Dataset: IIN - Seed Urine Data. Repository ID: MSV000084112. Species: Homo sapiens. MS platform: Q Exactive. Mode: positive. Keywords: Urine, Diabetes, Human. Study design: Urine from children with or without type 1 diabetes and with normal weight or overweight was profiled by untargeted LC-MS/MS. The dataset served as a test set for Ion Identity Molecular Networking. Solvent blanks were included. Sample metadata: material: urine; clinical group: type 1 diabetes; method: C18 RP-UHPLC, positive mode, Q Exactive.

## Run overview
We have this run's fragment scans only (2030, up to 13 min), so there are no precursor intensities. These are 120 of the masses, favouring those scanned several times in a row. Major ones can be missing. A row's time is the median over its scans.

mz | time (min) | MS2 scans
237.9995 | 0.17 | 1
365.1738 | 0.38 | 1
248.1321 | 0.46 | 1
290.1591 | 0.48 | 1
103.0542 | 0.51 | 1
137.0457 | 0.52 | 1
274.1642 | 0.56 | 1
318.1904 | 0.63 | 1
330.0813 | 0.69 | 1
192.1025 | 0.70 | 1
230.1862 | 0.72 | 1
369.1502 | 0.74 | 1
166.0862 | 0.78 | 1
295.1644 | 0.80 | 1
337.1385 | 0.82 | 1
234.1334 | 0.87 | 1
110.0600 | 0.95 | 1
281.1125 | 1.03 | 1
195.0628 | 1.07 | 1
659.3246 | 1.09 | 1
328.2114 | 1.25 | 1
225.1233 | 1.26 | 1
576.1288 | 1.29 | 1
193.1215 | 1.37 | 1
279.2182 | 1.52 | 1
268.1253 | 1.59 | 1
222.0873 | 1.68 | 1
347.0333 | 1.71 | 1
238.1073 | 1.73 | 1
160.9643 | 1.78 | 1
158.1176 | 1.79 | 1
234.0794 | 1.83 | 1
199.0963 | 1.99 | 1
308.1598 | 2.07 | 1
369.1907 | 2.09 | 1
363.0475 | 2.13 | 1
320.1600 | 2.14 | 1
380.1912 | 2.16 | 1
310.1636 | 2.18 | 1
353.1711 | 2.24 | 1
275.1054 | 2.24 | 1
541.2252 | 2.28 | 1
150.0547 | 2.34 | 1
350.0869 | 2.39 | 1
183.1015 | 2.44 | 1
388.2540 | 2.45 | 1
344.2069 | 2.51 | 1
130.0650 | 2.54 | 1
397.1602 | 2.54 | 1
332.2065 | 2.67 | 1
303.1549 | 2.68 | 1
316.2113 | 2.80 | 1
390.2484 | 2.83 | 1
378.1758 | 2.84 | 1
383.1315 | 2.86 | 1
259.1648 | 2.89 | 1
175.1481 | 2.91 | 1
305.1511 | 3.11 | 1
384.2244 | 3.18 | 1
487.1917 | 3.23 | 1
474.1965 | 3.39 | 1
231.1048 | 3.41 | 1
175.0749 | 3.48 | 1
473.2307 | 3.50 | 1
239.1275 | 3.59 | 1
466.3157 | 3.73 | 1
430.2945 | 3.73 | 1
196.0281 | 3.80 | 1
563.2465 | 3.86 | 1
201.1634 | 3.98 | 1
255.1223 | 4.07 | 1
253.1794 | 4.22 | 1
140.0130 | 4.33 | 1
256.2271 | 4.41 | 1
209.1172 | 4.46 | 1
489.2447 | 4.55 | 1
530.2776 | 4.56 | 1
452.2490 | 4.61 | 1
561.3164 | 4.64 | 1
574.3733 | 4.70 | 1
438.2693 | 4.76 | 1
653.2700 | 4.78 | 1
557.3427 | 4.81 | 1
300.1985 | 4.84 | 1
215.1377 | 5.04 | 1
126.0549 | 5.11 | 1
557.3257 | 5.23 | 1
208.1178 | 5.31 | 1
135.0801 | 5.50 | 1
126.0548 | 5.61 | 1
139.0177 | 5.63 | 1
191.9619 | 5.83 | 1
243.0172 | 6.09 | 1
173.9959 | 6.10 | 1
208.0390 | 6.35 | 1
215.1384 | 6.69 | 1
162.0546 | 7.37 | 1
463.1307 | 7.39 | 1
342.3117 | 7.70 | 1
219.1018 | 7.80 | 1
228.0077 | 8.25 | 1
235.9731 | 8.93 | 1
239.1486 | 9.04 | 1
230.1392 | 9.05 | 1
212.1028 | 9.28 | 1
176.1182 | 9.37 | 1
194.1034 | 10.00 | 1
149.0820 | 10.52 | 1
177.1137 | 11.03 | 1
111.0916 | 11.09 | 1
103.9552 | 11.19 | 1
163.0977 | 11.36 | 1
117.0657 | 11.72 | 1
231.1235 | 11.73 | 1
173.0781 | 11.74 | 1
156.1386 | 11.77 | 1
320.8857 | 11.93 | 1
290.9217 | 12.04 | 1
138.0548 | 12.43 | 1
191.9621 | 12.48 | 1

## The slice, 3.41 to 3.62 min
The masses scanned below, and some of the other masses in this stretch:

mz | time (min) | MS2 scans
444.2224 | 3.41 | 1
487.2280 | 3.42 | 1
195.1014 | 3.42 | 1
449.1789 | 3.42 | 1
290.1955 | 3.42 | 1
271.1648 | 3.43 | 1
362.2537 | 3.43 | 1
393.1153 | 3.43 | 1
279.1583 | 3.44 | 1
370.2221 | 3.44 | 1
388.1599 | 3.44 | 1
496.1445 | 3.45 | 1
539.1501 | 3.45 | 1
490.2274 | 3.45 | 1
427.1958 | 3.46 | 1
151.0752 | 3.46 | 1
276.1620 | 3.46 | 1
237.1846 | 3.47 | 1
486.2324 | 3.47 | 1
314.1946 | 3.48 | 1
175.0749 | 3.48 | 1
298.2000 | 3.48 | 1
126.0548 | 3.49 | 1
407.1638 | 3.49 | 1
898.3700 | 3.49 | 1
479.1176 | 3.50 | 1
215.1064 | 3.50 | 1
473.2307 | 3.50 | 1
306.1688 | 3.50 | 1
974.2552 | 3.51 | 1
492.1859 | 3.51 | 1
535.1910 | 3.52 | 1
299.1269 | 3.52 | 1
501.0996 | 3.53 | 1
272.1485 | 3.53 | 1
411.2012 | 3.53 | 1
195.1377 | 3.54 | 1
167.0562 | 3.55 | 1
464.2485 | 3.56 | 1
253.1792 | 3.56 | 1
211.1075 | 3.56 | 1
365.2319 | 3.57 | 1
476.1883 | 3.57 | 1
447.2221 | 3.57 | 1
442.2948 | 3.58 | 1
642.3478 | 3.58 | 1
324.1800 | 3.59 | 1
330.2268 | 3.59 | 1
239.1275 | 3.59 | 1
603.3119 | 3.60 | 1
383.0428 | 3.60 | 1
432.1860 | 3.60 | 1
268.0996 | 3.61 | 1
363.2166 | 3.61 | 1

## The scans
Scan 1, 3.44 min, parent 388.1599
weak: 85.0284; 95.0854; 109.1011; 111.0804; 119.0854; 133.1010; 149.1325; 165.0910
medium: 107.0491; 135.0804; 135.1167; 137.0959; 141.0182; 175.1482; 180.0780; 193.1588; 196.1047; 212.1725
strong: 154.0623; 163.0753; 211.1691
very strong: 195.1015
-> Likely formula C17H22O9 ([M+NH4]+, ion C17H26NO9+). Estimated probability 0.99. Class: Organooxygen compounds.
Peak assignments: 107.0491 = C7H7O+; 135.0804 = C9H11O+; 135.1167 = C10H15+; 137.0959 = C9H13O+; 141.0182 = C6H5O4+; 154.0623 = C8H10O3+•; 163.0753 = C10H11O2+; 175.1482 = C13H19+; 180.0780 = C10H12O3+•; 193.1588 = C13H21O+; 195.1015 = C11H15O3+; 211.1691 = C13H23O2+

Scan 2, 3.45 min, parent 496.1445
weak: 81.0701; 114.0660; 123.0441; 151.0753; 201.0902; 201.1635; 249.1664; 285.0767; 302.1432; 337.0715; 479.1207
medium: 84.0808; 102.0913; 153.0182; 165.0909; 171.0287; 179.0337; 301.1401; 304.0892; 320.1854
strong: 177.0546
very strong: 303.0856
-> Tentatively Hesperetin 7-O-glucuronide, COc1ccc(C2CC(=O)c3c(O)cc(OC4OC(C(=O)O)C(O)C(O)C4O)cc3O2)cc1O or a related isomer (C22H22O12, [M+NH4]+). Estimated probability 0.52. Class: Flavonoids.
Peak assignments: 153.0182 = C7H5O4+; 165.0909 = C10H13O2+; 171.0287 = C7H7O5+; 177.0546 = C10H9O3+; 179.0337 = C9H7O4+; 303.0856 = C16H15O6+
Ranked candidates for C22H22O12 [M+NH4]+: Hesperetin 7-O-glucuronide, COc1ccc(C2CC(=O)c3c(O)cc(OC4OC(C(=O)O)C(O)C(O)C4O)cc3O2)cc1O, p=0.28; Hesperetin 3'-O-glucuronide, COc1ccc(C2CC(=O)c3c(O)cc(O)cc3O2)cc1OC1OC(C(=O)O)C(O)C(O)C1O, p=0.11; other, p=0.61

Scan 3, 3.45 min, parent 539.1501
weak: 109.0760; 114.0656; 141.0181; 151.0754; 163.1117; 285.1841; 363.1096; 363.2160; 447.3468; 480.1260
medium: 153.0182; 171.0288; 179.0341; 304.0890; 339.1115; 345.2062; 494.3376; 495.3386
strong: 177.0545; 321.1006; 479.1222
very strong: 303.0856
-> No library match. Tentative formulas, best first: C23H27N2O13+ 0.34.

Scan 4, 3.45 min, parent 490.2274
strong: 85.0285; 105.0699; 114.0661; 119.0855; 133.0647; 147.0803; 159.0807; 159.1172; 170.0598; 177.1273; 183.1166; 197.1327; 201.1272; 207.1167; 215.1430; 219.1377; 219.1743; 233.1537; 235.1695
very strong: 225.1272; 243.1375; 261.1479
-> Tentative composition C22H36NO11+. Estimated probability 0.80.
Peak assignments: 85.0285 = C4H5O2+; 105.0699 = C8H9+; 119.0855 = C9H11+; 133.0647 = C9H9O+; 147.0803 = C10H11O+; 159.0807 = C11H11O+; 159.1172 = C12H15+; 170.0598 = C11H8NO+; 177.1273 = C12H17O+; 183.1166 = C14H15+; 197.1327 = C15H17+; 201.1272 = C14H17O+; 207.1167 = C16H15+; 215.1430 = C15H19O+; 219.1377 = C14H19O2+; 219.1743 = C15H23O+; 225.1272 = C16H17O+; 233.1537 = C15H21O2+; 235.1695 = C15H23O2+; 243.1375 = C16H19O2+; 261.1479 = C16H21O3+

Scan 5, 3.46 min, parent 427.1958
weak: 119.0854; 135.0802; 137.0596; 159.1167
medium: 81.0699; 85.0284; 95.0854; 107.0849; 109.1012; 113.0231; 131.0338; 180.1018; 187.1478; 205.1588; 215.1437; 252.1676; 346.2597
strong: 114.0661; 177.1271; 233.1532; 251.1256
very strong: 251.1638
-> Likely formula C21H30O9 ([M+H]+, ion C21H31O9+). Estimated probability 0.85.
Peak assignments: 81.0699 = C6H9+; 85.0284 = C4H5O2+; 95.0854 = C7H11+; 107.0849 = C8H11+; 109.1012 = C8H13+; 113.0231 = C5H5O3+; 131.0338 = C5H7O4+; 177.1271 = C12H17O+; 187.1478 = C14H19+; 205.1588 = C14H21O+; 215.1437 = C15H19O+; 233.1532 = C15H21O2+; 251.1638 = C15H23O3+

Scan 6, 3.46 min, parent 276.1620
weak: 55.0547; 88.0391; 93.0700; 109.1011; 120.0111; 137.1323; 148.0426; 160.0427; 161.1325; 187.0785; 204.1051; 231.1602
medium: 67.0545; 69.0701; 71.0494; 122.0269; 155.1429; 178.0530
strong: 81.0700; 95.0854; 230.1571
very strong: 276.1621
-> Level 4: C13H25NO3S | [M+H]+.
Peak assignments: 55.0547 = C4H7+; 67.0545 = C5H7+; 69.0701 = C5H9+; 71.0494 = C4H7O+; 81.0700 = C6H9+; 88.0391 = C3H6NO2+; 93.0700 = C7H9+; 95.0854 = C7H11+; 109.1011 = C8H13+; 120.0111 = C3H6NO2S+; 122.0269 = C3H8NO2S+; 137.1323 = C10H17+; 148.0426 = C5H10NO2S+; 155.1429 = C10H19O+; 160.0427 = C6H10NO2S+; 161.1325 = C12H17+; 178.0530 = C6H12NO3S+ (C7H14 lost); 187.0785 = C9H15O2S+ (C4H11NO lost); 204.1051 = C9H18NO2S+ (C4H8O lost); 230.1571 = C12H24NOS+ (CH2O2 lost); 276.1621 = precursor

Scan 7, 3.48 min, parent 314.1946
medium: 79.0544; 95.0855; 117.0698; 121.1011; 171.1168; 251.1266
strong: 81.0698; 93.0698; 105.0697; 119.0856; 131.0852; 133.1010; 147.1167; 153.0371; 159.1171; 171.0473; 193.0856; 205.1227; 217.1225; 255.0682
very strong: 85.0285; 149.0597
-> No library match. No confident formula. By mass alone: 171.1168 C13H15+, 159.1171 C12H15+, 147.1167 C11H15+, 133.1010 C10H13+, 131.0852 C10H11+, 121.1011 C9H13+, 119.0856 C9H11+, 117.0698 C9H9+, 105.0697 C8H9+, 95.0855 C7H11+, 93.0698 C7H9+, 85.0285 C4H5O2+, 81.0698 C6H9+, 79.0544 C6H7+.

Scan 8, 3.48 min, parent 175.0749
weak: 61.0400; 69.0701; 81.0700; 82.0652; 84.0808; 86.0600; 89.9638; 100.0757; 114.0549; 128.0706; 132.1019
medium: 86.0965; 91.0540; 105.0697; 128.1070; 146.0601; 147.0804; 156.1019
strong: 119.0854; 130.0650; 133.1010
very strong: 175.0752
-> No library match. No confident formula. Precursor loses CO to 147.0804. By mass alone: 130.0650 C9H8N+, 128.1070 C7H14NO+, 119.0854 C9H11+, 105.0697 C8H9+, 100.0757 C5H10NO+, 91.0540 C7H7+, 86.0965 C5H12N+, 84.0808 C5H10N+, 82.0652 C5H8N+, 81.0700 C6H9+, 69.0701 C5H9+. Possible markers: 130.0650 (indole methylene), 86.0965 (leucine or isoleucine immonium).

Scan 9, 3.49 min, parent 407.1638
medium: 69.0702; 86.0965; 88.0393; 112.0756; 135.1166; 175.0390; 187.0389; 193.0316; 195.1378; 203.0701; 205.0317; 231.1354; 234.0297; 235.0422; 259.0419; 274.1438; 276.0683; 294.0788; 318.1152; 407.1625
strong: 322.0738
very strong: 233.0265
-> Likely formula C20H26N2O5S ([M+H]+, ion C20H27N2O5S+). This scan alone may not settle the call. Estimated probability 0.86.
Peak assignments: 69.0702 = C5H9+; 86.0965 = C5H12N+; 88.0393 = C3H6NO2+; 112.0756 = C6H10NO+; 135.1166 = C10H15+; 175.0390 = C10H7O3+; 193.0316 = C10H9O2S+; 195.1378 = C12H19O2+; 203.0701 = C12H11O3+; 205.0317 = C11H9O2S+; 233.0265 = C12H9O3S+; 235.0422 = C12H11O3S+; 259.0419 = C14H11O3S+; 274.1438 = C16H20NO3+; 276.0683 = C14H14NO3S+; 294.0788 = C14H16NO4S+; 318.1152 = C17H20NO3S+ (C3H7NO2 lost); 322.0738 = C15H16NO5S+ (C5H11N lost); 407.1625 = precursor

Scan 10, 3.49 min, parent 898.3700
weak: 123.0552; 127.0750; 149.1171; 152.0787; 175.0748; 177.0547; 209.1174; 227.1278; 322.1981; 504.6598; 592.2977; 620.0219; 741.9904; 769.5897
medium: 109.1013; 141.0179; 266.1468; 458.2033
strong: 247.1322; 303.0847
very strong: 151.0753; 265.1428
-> Tentative composition C42H60NO20+. Another ion of the same compound would help confirm this. Estimated probability 0.70.
Peak assignments: 109.1013 = C8H13+; 141.0179 = C6H5O4+; 151.0753 = C9H11O2+; 247.1322 = C15H19O3+; 265.1428 = C15H21O4+; 458.2033 = C21H32NO10+

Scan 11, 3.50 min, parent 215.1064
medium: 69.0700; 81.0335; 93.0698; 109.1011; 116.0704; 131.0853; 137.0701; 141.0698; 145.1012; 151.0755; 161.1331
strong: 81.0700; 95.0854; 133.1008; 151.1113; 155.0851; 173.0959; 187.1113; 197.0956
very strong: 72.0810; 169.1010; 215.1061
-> Ion formula C14H15O2+; adduct and structure open. Estimated probability 1.00.
Peak assignments: 69.0700 = C5H9+; 81.0335 = C5H5O+; 81.0700 = C6H9+; 93.0698 = C7H9+; 95.0854 = C7H11+; 131.0853 = C10H11+ (C4H4O2 lost); 133.1008 = C10H13+ (C4H2O2 lost); 141.0698 = C11H9+ (C3H6O2 lost); 145.1012 = C11H13+ (C3H2O2 lost); 151.0755 = C9H11O2+ (C5H4 lost); 155.0851 = C12H11+ (C2H4O2 lost); 169.1010 = C13H13+ (CH2O2 lost); 173.0959 = C12H13O+ (C2H2O lost); 187.1113 = C13H15O+ (CO lost); 197.0956 = C14H13O+ (H2O lost); 215.1061 = precursor

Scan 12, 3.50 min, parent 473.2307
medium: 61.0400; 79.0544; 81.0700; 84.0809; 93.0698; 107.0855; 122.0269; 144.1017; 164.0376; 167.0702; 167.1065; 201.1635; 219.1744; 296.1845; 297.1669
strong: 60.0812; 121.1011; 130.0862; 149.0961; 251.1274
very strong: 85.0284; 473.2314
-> Tentative composition C22H37N2O7S+. Estimated probability 0.78.
Peak assignments: 60.0812 = C3H10N+; 79.0544 = C6H7+; 81.0700 = C6H9+; 84.0809 = C5H10N+; 85.0284 = C4H5O2+; 93.0698 = C7H9+; 107.0855 = C8H11+; 121.1011 = C9H13+; 122.0269 = C3H8NO2S+; 130.0862 = C6H12NO2+; 144.1017 = C7H14NO2+; 149.0961 = C10H13O+; 164.0376 = C5H10NO3S+; 167.0702 = C9H11O3+; 167.1065 = C10H15O2+; 201.1635 = C15H21+; 219.1744 = C15H23O+; 251.1274 = C14H19O4+; 296.1845 = C16H26NO4+; 473.2314 = precursor
Ranked candidates for C22H36N2O7S [M+H]+: CCC=CCC=CC(CC(=O)OC(CC(=O)[O-])C[N+](C)(C)C)SCC(NC(C)=O)C(=O)O (in silico), p=0.13; other, p=0.87

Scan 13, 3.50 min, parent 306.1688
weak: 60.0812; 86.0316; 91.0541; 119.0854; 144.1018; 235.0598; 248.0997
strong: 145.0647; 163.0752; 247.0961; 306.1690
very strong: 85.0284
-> Ion formula C17H24NO4+; adduct and structure open. Estimated probability 1.00.
Peak assignments: 85.0284 = C4H5O2+; 145.0647 = C10H9O+; 163.0752 = C10H11O2+; 247.0961 = C14H15O4+ (C3H9N lost); 306.1690 = precursor

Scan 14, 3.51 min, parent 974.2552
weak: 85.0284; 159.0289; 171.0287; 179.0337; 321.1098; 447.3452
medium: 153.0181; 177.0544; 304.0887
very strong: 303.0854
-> Comes out with scan 2, and the two masses fit one molecule, C22H22O12, as [M+NH4]+ there and [2M+NH4]+ here. Tentatively Hesperetin 7-O-glucuronide, COc1ccc(C2CC(=O)c3c(O)cc(OC4OC(C(=O)O)C(O)C(O)C4O)cc3O2)cc1O or a related isomer (C22H22O12, [2M+NH4]+). Estimated probability 0.52. Class: Flavonoids. Another ion of the same compound would help confirm this.
Peak assignments: 153.0181 = C7H5O4+; 177.0544 = C10H9O3+; 303.0854 = C16H15O6+

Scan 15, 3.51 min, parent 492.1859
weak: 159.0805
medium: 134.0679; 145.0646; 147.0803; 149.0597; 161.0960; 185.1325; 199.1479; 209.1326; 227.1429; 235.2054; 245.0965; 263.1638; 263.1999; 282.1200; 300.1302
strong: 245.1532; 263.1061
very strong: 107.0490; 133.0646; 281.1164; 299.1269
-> Tentatively Enterolactone 3''-glucuronide, O=C1OCC(Cc2cccc(OC3OC(C(=O)O)C(O)C(O)C3O)c2)C1Cc1cccc(O)c1 or a related isomer (C24H26O10, [M+NH4]+). Estimated probability 0.51.
Peak assignments: 107.0490 = C7H7O+; 133.0646 = C9H9O+; 145.0646 = C10H9O+; 147.0803 = C10H11O+; 149.0597 = C9H9O2+; 161.0960 = C11H13O+; 185.1325 = C14H17+; 199.1479 = C15H19+; 209.1326 = C16H17+; 227.1429 = C16H19O+; 245.0965 = C18H13O+; 245.1532 = C16H21O2+; 263.1061 = C18H15O2+; 263.1638 = C16H23O3+; 281.1164 = C18H17O3+; 299.1269 = C18H19O4+
Ranked candidates for C24H26O10 [M+NH4]+: Enterolactone 3''-glucuronide, O=C1OCC(Cc2cccc(OC3OC(C(=O)O)C(O)C(O)C3O)c2)C1Cc1cccc(O)c1, p=0.26; Enterolactone 3'-glucuronide, O=C1OCC(Cc2cccc(O)c2)C1Cc1cccc(OC2OC(C(=O)O)C(O)C(O)C2O)c1, p=0.24; other, p=0.50

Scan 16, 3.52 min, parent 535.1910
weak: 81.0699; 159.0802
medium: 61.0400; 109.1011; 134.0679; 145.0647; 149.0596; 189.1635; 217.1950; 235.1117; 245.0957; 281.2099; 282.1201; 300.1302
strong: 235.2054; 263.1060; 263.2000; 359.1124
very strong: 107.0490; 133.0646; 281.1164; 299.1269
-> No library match. Tentative formulas, best first: C25H31N2O11+ 0.42. By mass alone: 107.0490 C7H7O+.

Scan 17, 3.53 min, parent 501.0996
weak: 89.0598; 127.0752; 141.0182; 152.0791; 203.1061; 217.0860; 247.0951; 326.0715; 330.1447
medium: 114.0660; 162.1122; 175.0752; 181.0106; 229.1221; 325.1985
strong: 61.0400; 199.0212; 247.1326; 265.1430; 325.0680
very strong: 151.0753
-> Comes out with scan 2, and together they fit one molecule, C22H22O12, as [M+NH4]+ there and [M+Na]+ here. So this ion is probably C22H22NaO12+.
Peak assignments: 151.0753 = C9H11O2+; 175.0752 = C11H11O2+; 181.0106 = C6H6NaO5+; 199.0212 = C6H8NaO6+; 229.1221 = C15H17O2+; 247.1326 = C15H19O3+; 325.0680 = C16H14NaO6+
Ranked candidates for C22H22O12 [M+Na]+: Hesperetin 3'-O-glucuronide, COc1ccc(C2CC(=O)c3c(O)cc(O)cc3O2)cc1OC1OC(C(=O)O)C(O)C(O)C1O, p=0.10; Hesperetin 7-O-glucuronide, COc1ccc(C2CC(=O)c3c(O)cc(OC4OC(C(=O)O)C(O)C(O)C4O)cc3O2)cc1O, p=0.05; other, p=0.85

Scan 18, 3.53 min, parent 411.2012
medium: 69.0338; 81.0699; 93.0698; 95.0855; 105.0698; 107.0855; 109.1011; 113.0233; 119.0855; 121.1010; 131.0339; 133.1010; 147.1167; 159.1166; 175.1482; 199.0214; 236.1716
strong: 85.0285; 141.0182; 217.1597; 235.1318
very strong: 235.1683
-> Likely formula C21H30O8 ([M+H]+, ion C21H31O8+). Estimated probability 0.75.
Peak assignments: 69.0338 = C4H5O+; 81.0699 = C6H9+; 85.0285 = C4H5O2+; 93.0698 = C7H9+; 95.0855 = C7H11+; 105.0698 = C8H9+; 107.0855 = C8H11+; 109.1011 = C8H13+; 113.0233 = C5H5O3+; 119.0855 = C9H11+; 121.1010 = C9H13+; 131.0339 = C5H7O4+; 133.1010 = C10H13+; 141.0182 = C6H5O4+; 147.1167 = C11H15+; 159.1166 = C12H15+; 175.1482 = C13H19+; 235.1318 = C14H19O3+; 235.1683 = C15H23O2+
Ranked candidates for C21H30O8 [M+H]+: AR-1C4972, CC1CCC2C(C(=O)OC3OC(C(=O)O)C(O)C(O)C3O)=CC3CC(C)(C)CC132, p=0.26; other, p=0.74

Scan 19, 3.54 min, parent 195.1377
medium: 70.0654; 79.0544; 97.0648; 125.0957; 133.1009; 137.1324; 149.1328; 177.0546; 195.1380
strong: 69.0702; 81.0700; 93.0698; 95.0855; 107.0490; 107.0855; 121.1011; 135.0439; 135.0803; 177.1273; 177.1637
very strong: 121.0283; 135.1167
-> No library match. No confident formula. Precursor loses H2O to 177.1273, CH2O2 to 149.1328, C2H4O2 to 135.1167. By mass alone: 149.1328 C11H17+, 137.1324 C10H17+, 135.1167 C10H15+, 135.0803 C9H11O+, 133.1009 C10H13+, 121.1011 C9H13+, 107.0855 C8H11+, 107.0490 C7H7O+, 97.0648 C6H9O+, 95.0855 C7H11+, 93.0698 C7H9+, 81.0700 C6H9+, 79.0544 C6H7+, 69.0702 C5H9+.

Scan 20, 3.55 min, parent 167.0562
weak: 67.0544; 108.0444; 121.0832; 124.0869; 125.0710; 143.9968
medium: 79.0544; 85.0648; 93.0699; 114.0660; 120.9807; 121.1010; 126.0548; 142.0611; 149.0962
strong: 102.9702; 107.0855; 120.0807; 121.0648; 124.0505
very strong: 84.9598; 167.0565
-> Likely formula C6H6N4O2 ([M+H]+, ion C6H7N4O2+). Much of the strong signal is not assigned to this ion.

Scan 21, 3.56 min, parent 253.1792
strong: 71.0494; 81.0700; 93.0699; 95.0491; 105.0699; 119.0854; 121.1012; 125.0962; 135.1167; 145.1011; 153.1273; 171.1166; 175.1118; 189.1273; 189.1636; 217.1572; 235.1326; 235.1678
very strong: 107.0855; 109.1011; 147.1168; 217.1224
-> Likely formula C15H24O3 ([M+H]+, ion C15H25O3+). Estimated probability 0.82.
Peak assignments: 71.0494 = C4H7O+; 81.0700 = C6H9+; 93.0699 = C7H9+; 95.0491 = C6H7O+; 105.0699 = C8H9+; 107.0855 = C8H11+; 109.1011 = C8H13+; 119.0854 = C9H11+; 121.1012 = C9H13+; 125.0962 = C8H13O+; 135.1167 = C10H15+; 147.1168 = C11H15+; 153.1273 = C10H17O+; 171.1166 = C13H15+; 175.1118 = C12H15O+; 189.1273 = C13H17O+; 189.1636 = C14H21+ (CH2O2 + H2O lost)

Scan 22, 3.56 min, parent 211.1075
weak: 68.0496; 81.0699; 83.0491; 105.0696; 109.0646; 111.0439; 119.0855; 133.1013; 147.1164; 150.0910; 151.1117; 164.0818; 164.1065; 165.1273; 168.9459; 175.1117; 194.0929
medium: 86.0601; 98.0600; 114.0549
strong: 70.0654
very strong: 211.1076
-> Tentatively Cyclic-Pro-hyp, O=C1C2CC(O)CN2C(=O)C2CCCN12 or a related isomer (C10H14N2O3, [M+H]+). Estimated probability 0.59.
Peak assignments: 70.0654 = C4H8N+; 86.0601 = C4H8NO+; 98.0600 = C5H8NO+; 111.0439 = C6H7O2+; 114.0549 = C5H8NO2+ (C5H7NO lost); 150.0910 = C9H12NO+ (CH3NO2 lost); 211.1076 = precursor

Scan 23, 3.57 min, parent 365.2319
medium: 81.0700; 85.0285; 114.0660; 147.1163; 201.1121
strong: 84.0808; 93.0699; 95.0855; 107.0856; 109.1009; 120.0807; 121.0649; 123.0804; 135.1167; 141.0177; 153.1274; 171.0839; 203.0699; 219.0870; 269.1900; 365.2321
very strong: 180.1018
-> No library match. No confident formula. By mass alone: 153.1274 C10H17O+, 147.1163 C11H15+, 135.1167 C10H15+, 123.0804 C8H11O+, 121.0649 C8H9O+, 120.0807 C8H10N+, 114.0660 C4H8N3O+, 109.1009 C8H13+, 107.0856 C8H11+, 95.0855 C7H11+, 93.0699 C7H9+, 85.0285 C4H5O2+, 84.0808 C5H10N+, 81.0700 C6H9+. Possible markers: 120.0807 (phenylalanine immonium), 84.0808 (lysine or pipecolate immonium).

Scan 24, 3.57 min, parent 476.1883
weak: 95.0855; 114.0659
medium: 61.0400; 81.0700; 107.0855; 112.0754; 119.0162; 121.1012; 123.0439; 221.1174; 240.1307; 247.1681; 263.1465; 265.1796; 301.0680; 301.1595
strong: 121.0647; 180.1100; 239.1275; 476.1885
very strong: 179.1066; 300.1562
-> Likely formula C22H31NO9 ([M+Na]+, ion C22H31NNaO9+). Another ion of the same compound would help confirm this. Estimated probability 0.84.
Peak assignments: 81.0700 = C6H9+; 107.0855 = C8H11+; 112.0754 = C6H10NO+; 121.0647 = C8H9O+; 121.1012 = C9H13+; 123.0439 = C7H7O2+; 179.1066 = C11H15O2+; 221.1174 = C13H17O3+; 239.1275 = C13H19O4+; 247.1681 = C16H23O2+; 265.1796 = C16H25O3+; 300.1562 = C16H23NNaO3+; 301.0680 = C14H14NaO6+; 476.1885 = precursor

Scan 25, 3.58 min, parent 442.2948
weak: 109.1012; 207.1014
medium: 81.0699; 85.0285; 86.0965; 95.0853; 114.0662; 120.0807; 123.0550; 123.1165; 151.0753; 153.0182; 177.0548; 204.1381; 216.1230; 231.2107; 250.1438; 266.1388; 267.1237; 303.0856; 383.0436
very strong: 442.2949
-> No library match. No confident formula. By mass alone: 123.1165 C9H15+, 120.0807 C8H10N+, 114.0662 C4H8N3O+, 109.1012 C8H13+, 95.0853 C7H11+, 86.0965 C5H12N+, 85.0285 C4H5O2+, 81.0699 C6H9+. Possible markers: 120.0807 (phenylalanine immonium), 86.0965 (leucine or isoleucine immonium).

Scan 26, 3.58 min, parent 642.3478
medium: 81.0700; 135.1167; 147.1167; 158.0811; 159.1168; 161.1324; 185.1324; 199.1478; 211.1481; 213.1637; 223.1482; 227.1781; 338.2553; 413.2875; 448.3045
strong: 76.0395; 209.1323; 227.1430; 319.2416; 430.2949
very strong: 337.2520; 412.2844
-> Tentatively CC(CCC(=O)NCC(=O)O)C1CCC2C3C(O)CC4CC(OC5OC(C(=O)O)C(O)C(O)C5O)CCC4(C)C3CC(O)C12C or a related isomer (C32H51NO12, [M+H]+). Estimated probability 0.52. Class: Steroids and steroid derivatives.
Peak assignments: 76.0395 = C2H6NO2+; 81.0700 = C6H9+; 135.1167 = C10H15+; 147.1167 = C11H15+; 158.0811 = C7H12NO3+; 159.1168 = C12H15+; 161.1324 = C12H17+; 185.1324 = C14H17+; 199.1478 = C15H19+; 209.1323 = C16H17+; 211.1481 = C16H19+; 213.1637 = C16H21+; 223.1482 = C17H19+; 227.1430 = C16H19O+; 319.2416 = C24H31+; 337.2520 = C24H33O+; 412.2844 = C26H38NO3+; 430.2949 = C26H40NO4+; 448.3045 = C26H42NO5+
Ranked candidates for C32H51NO12 [M+H]+: CC(CCC(=O)NCC(=O)O)C1CCC2C3C(O)CC4CC(OC5OC(C(=O)O)C(O)C(O)C5O)CCC4(C)C3CC(O)C12C, p=0.19; CC(CCC(=O)NCC(=O)O)C1CCC2C3CCC4CC(OC5OC(C(=O)O)C(O)C(O)C5O)CC(O)C4(C)C3CC(O)C12C, p=0.04; CC(CCC(=O)NCC(=O)O)C1CCC2C3C(O)CC4CC(O)CCC4(C)C3CC(OC3OC(C(=O)O)C(O)C(O)C3O)C12C (in silico), p=0.03; other, p=0.74

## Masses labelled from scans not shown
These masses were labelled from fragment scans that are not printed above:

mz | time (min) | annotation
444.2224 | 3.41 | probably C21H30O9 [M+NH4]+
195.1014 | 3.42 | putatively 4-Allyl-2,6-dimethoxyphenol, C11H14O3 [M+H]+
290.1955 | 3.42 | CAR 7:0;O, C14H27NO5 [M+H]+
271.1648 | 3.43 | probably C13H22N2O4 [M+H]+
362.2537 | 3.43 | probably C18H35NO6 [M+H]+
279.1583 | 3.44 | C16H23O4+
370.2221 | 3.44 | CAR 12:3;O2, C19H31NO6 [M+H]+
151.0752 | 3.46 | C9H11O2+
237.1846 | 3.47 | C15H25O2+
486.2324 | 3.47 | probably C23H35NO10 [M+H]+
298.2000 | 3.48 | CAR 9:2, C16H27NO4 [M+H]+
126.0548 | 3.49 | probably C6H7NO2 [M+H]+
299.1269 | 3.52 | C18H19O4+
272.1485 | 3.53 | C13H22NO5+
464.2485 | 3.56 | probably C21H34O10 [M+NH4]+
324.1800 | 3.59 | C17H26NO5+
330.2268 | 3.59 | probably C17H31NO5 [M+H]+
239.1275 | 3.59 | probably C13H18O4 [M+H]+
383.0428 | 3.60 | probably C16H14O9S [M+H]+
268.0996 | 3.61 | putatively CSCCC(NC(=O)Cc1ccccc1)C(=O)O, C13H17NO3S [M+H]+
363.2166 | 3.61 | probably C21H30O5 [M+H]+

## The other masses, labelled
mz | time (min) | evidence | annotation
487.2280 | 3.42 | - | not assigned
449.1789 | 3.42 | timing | probably [M+Na]+ of the molecule that gives 427.1958 (C21H30O9)
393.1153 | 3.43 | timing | probably [M+Na]+ of the molecule that gives 388.1599 (C17H22O9)
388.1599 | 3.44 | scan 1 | probably C17H22O9 [M+NH4]+
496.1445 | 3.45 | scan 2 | tentatively Hesperetin 7-O-glucuronide or an isomer, C22H22O12 [M+NH4]+
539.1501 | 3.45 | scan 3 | not assigned
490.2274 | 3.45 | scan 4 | tentatively C22H36NO11+
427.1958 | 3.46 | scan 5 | probably C21H30O9 [M+H]+
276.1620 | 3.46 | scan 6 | probably C13H25NO3S [M+H]+
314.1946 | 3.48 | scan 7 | not assigned
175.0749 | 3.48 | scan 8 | not assigned
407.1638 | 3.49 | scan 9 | probably C20H26N2O5S [M+H]+
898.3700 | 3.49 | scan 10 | tentatively C42H60NO20+
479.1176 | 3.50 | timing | probably [M+H]+ of the molecule that gives 496.1445 (tentatively Hesperetin 7-O-glucuronide or an isomer)
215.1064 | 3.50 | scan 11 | C14H15O2+
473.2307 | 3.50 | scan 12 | tentatively C22H37N2O7S+
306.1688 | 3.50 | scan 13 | C17H24NO4+
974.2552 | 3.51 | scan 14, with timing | probably [2M+NH4]+ of the molecule that gives 496.1445 (tentatively Hesperetin 7-O-glucuronide or an isomer)
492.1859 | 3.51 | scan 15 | tentatively Enterolactone 3''-glucuronide or an isomer, C24H26O10 [M+NH4]+
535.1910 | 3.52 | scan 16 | not assigned
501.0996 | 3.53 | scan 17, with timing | probably [M+Na]+ of the molecule that gives 496.1445 (tentatively Hesperetin 7-O-glucuronide or an isomer)
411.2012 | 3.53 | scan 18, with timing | probably [M+H-2H2O]+ of the molecule that gives 464.2485 (C21H34O10)
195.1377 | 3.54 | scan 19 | not assigned
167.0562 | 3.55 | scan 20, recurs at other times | probably C6H6N4O2 [M+H]+ (the spectrum may be mixed) (perhaps background, or a peak's tail)
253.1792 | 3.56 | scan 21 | probably C15H24O3 [M+H]+
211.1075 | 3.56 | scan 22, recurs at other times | tentatively Cyclic-Pro-hyp or an isomer, C10H14N2O3 [M+H]+ (perhaps background, or a peak's tail)
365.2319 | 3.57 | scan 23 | not assigned
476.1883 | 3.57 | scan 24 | probably C22H31NO9 [M+Na]+
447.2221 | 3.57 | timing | probably [M+H]+ of the molecule that gives 464.2485 (C21H34O10)
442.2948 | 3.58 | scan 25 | not assigned
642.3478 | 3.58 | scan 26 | tentatively CC(CCC(=O)NCC(=O)O)C1CCC2C3C(O)CC4CC(OC5OC(C(=O)O)C(O)C(O)C5O)CCC4(C)C3CC(O)C12C or an isomer, C32H51NO12 [M+H]+
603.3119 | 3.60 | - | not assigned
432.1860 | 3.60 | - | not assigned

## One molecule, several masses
- At 3.44 min, 2 masses probably come from one molecule, C17H22O9: 388.1599 [M+NH4]+ and 393.1153 [M+Na]+.
- At 3.45 min, 4 masses probably come from one molecule, tentatively Hesperetin 7-O-glucuronide or an isomer (C22H22O12): 496.1445 [M+NH4]+, 479.1176 [M+H]+, 501.0996 [M+Na]+ and 974.2552 [2M+NH4]+.
- At 3.46 min, 2 masses probably come from one molecule, C21H30O9: 427.1958 [M+H]+ and 449.1789 [M+Na]+.
- At 3.56 min, 3 masses probably come from one molecule, C21H34O10: 464.2485 [M+NH4]+, 447.2221 [M+H]+ and 411.2012 [M+H-2H2O]+.